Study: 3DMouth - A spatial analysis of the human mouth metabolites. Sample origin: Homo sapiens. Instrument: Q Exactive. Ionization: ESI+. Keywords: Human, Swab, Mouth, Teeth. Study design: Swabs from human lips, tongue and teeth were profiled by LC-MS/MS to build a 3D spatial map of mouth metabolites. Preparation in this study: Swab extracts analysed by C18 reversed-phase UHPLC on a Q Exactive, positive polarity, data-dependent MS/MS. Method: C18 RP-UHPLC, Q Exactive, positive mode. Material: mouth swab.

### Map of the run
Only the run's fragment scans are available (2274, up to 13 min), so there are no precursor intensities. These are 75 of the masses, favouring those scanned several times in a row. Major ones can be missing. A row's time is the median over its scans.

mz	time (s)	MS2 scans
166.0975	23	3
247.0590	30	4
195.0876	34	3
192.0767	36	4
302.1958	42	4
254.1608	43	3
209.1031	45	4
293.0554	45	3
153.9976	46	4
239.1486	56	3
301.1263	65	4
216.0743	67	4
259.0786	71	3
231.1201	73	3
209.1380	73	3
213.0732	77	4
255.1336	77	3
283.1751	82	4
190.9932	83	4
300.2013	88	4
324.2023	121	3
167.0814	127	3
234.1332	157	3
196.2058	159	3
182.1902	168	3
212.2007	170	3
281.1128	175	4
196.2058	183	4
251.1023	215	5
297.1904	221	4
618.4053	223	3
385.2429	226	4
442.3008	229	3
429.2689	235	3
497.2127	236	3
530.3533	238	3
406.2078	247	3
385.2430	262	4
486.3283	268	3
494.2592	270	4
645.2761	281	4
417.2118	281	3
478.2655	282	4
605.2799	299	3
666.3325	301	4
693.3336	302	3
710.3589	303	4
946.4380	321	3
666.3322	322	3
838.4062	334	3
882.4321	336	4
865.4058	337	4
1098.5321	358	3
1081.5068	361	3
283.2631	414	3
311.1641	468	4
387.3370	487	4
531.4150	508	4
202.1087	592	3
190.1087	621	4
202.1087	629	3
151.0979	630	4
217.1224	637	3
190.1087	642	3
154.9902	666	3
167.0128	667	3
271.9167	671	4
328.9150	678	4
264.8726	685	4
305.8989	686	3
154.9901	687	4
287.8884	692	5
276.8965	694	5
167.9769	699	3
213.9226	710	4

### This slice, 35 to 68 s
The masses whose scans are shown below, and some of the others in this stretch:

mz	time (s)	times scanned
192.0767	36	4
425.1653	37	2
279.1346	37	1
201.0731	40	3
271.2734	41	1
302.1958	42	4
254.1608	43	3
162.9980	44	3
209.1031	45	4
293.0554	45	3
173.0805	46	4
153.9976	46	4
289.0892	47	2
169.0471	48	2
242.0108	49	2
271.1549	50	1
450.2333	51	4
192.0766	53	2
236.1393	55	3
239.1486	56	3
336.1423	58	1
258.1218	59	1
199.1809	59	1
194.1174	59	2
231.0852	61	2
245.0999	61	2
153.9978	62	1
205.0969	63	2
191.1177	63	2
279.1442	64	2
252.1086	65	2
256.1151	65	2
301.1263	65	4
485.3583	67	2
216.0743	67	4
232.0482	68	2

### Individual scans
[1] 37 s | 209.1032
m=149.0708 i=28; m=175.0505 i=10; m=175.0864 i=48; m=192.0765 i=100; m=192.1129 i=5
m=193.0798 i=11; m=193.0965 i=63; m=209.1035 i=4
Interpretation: Precursor loses NH3 to 192.0765. Assigned ions: 192.0765 C9H10N3O2+, 149.0708 C8H9N2O+. C9H13N4O2+; most likely C9H12N4O2 as [M+H]+. No structure assigned.
Ranked candidates for C9H12N4O2 [M+H]+: [3-(carbamoylamino)-4-methylphenyl]urea, Cc1ccc(NC(N)=O)cc1NC(N)=O: 41%; [3-(carbamoylamino)-2-methylphenyl]urea, Cc1c(NC(N)=O)cccc1NC(N)=O: 3%; other: 56%

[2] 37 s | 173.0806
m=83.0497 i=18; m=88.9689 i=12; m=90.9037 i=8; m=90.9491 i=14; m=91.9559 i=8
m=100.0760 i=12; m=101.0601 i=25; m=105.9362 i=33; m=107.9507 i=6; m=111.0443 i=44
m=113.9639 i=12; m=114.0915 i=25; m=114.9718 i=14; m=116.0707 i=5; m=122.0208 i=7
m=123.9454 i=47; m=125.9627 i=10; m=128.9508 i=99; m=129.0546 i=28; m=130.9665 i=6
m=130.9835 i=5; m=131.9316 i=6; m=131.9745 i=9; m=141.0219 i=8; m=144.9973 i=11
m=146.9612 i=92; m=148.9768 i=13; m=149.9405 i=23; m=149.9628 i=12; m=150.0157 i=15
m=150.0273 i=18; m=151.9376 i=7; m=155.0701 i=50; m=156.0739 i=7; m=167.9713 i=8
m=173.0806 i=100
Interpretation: Tentative composition C8H13O4+. May be an in-source fragment. Some main peaks are unassigned, so the spectrum may be mixed.

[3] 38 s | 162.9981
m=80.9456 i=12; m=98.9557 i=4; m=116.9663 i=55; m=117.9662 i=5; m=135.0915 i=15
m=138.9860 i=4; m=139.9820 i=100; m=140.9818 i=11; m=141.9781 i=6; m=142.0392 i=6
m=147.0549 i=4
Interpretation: Reads as inorganic or metal-containing ion.

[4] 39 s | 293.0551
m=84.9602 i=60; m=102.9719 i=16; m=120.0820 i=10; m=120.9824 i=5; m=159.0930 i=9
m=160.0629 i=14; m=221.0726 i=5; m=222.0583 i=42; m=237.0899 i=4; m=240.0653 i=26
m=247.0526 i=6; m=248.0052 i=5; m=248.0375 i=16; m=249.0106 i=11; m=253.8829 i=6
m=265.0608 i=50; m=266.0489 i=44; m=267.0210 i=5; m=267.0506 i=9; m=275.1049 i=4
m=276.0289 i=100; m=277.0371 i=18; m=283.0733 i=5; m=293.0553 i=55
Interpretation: Probably not a sample metabolite as such: iron adduct ion, FeC10H18N2O3Na+.

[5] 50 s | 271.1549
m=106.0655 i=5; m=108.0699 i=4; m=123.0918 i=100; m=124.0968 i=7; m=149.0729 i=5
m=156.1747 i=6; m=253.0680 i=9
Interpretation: Assigned product ions: 123.0918 C7H11N2+, 106.0655 C7H8N+. Tentative composition C15H19N4O+.
Ranked candidates for C15H18N4O [M+H]+: 1,3-bis(5-amino-2-methylphenyl)urea, Cc1ccc(N)cc1NC(=O)Nc1cc(N)ccc1C: 23%; 1,3-bis(3-amino-4-methylphenyl)urea, Cc1ccc(NC(=O)Nc2ccc(C)c(N)c2)cc1N: 7%; other: 70%

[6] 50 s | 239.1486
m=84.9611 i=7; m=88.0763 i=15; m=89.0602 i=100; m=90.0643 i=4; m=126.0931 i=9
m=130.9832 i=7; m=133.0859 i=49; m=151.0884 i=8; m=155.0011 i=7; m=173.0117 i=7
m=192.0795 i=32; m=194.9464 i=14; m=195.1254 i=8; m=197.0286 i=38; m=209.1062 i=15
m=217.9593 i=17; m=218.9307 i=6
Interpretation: Tentatively pentaethylene glycol, OCCOCCOCCOCCOCCO or a related isomer (C10H22O6, [M+H]+).
Ranked candidates for C10H22O6 [M+H]+: pentaethylene glycol, OCCOCCOCCOCCOCCO: 43%; other: 57%

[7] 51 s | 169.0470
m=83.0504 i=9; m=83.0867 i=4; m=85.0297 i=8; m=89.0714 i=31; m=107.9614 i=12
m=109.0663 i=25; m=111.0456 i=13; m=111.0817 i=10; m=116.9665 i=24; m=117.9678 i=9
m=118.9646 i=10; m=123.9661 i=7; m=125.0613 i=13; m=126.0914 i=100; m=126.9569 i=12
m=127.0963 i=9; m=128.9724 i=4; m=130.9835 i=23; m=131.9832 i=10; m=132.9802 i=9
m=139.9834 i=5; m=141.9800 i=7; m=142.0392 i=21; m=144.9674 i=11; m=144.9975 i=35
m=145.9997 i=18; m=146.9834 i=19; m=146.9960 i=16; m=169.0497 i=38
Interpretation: Tentative composition C6H10NaO4+. A better scan would help confirm this. Some main peaks are unassigned, so the spectrum may be mixed.

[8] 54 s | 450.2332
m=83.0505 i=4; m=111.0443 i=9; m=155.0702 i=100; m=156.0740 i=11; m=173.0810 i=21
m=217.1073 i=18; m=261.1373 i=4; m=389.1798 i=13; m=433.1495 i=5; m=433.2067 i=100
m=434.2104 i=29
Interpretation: Precursor loses NH3 to 433.2067. Likely 1,4,7,14,17,20-hexaoxacyclohexacosane-8,13,21,26-tetrone, O=C1CCCCC(=O)OCCOCCOC(=O)CCCCC(=O)OCCOCCO1 (C20H32O10, [M+NH4]+). Likely class: Carboxylic acids and derivatives.
Ranked candidates for C20H32O10 [M+NH4]+: 1,4,7,14,17,20-hexaoxacyclohexacosane-8,13,21,26-tetrone, O=C1CCCCC(=O)OCCOCCOC(=O)CCCCC(=O)OCCOCCO1: 74%; other: 26%

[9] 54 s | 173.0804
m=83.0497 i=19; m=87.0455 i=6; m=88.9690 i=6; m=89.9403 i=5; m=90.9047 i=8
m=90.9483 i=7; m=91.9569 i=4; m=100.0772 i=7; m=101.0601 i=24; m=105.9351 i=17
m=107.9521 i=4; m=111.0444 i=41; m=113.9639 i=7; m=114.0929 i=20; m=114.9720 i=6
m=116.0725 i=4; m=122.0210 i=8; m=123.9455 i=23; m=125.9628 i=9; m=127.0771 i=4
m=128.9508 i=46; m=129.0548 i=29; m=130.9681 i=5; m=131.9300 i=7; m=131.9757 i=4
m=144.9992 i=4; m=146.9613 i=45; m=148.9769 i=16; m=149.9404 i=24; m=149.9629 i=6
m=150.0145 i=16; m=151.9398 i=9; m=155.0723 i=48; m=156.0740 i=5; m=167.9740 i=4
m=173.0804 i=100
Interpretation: Tentative composition C8H13O4+.

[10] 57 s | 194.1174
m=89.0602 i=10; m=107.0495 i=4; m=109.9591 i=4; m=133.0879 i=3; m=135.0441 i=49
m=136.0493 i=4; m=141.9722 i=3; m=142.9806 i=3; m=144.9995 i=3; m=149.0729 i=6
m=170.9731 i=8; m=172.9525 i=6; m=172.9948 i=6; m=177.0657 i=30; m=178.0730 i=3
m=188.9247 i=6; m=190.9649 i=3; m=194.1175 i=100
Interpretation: Precursor loses C3H9N to 135.0441. Composition C11H16NO2+; not identified further.

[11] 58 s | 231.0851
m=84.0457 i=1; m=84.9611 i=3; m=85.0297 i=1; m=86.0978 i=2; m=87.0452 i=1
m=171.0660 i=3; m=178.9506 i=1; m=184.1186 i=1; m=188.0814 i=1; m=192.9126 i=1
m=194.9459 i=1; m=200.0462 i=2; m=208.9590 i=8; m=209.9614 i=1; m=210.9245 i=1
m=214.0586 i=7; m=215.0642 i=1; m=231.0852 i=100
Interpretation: Precursor loses NH3 to 214.0586. Tentative composition C9H12N4NaO2+. A better scan would help confirm this.

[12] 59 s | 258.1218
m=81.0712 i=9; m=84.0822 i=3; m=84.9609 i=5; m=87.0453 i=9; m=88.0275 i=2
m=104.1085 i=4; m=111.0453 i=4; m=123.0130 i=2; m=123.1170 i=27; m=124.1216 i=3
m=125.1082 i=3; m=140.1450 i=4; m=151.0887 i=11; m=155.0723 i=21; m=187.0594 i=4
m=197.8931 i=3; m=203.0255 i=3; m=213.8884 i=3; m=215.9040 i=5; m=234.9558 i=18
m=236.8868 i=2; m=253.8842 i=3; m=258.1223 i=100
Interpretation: Composition C12H17N3NaO2+; not identified further. Another ion of the same compound would help confirm this.

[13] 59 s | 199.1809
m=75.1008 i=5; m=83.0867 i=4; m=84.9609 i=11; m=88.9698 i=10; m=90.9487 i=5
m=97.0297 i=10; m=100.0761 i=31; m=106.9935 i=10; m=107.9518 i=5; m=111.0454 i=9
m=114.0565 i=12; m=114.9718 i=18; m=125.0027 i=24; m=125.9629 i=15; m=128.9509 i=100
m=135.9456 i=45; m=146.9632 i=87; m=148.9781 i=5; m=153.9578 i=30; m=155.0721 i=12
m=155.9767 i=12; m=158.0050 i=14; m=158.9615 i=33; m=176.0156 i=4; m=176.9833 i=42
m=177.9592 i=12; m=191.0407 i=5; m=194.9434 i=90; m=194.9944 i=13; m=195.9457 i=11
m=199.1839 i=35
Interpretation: Tentative composition C11H23N2O+. The call may need more than this one scan. Some main peaks are unassigned, so the spectrum may be mixed.

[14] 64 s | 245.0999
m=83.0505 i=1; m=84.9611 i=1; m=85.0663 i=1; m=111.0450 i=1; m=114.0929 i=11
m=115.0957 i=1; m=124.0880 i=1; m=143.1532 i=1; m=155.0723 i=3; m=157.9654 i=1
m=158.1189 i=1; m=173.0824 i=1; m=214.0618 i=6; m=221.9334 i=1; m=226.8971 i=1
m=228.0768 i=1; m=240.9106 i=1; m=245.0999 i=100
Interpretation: Tentative composition C10H14N4NaO2+. A better scan would help confirm this.

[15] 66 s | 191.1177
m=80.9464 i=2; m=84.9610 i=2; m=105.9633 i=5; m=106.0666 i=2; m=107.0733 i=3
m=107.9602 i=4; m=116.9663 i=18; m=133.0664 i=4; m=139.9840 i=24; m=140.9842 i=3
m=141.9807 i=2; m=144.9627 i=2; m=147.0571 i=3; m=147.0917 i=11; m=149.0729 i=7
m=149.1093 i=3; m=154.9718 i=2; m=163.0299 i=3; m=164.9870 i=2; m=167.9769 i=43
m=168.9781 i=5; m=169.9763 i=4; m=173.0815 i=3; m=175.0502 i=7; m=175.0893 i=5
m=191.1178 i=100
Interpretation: Tentative composition C11H15N2O+. A better scan would help confirm this.

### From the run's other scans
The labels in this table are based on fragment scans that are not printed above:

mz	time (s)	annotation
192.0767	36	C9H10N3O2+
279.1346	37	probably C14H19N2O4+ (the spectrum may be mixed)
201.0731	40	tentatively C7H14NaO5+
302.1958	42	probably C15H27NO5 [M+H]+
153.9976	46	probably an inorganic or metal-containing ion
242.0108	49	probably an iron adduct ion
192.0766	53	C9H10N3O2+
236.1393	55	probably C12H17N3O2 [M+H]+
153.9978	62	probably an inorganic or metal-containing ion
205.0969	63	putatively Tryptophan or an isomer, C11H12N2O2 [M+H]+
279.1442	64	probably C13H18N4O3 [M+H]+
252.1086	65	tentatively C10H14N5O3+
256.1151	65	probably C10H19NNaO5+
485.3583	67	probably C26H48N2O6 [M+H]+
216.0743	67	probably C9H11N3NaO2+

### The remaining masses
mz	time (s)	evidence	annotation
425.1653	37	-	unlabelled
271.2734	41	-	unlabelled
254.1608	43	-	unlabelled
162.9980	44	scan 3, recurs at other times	probably an inorganic or metal-containing ion (perhaps background, or a peak's tail)
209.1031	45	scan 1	probably C9H12N4O2 [M+H]+
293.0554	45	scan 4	probably an iron adduct ion
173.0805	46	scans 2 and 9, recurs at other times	tentatively C8H13O4+ (the spectrum may be mixed) (perhaps background, or a peak's tail)
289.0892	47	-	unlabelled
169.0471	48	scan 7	tentatively C6H10NaO4+ (the spectrum may be mixed)
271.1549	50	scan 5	tentatively C15H19N4O+
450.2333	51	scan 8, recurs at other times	likely 1,4,7,14,17,20-hexaoxacyclohexacosane-8,13,21,26-tetrone, C20H32O10 [M+NH4]+, usually a lab contaminant (perhaps background, or a peak's tail)
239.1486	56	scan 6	tentatively pentaethylene glycol or an isomer, C10H22O6 [M+H]+, usually a lab contaminant
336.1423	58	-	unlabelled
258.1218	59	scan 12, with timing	probably [M+Na]+ of the molecule that gives 236.1393 (C12H17N3O2)
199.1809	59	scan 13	tentatively C11H23N2O+ (the spectrum may be mixed)
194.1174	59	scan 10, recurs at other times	probably C11H16NO2+ (perhaps background, or a peak's tail)
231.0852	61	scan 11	tentatively C9H12N4NaO2+
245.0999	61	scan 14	tentatively C10H14N4NaO2+
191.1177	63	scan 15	tentatively C11H15N2O+
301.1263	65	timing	probably [M+Na]+ of the molecule that gives 279.1442 (C13H18N4O3)
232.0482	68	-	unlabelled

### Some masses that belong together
- At 55 s, 2 masses probably come from one molecule, C12H17N3O2: 236.1393 [M+H]+ and 258.1218 [M+Na]+.
- At 64 s, 2 masses probably come from one molecule, C13H18N4O3: 279.1442 [M+H]+ and 301.1263 [M+Na]+.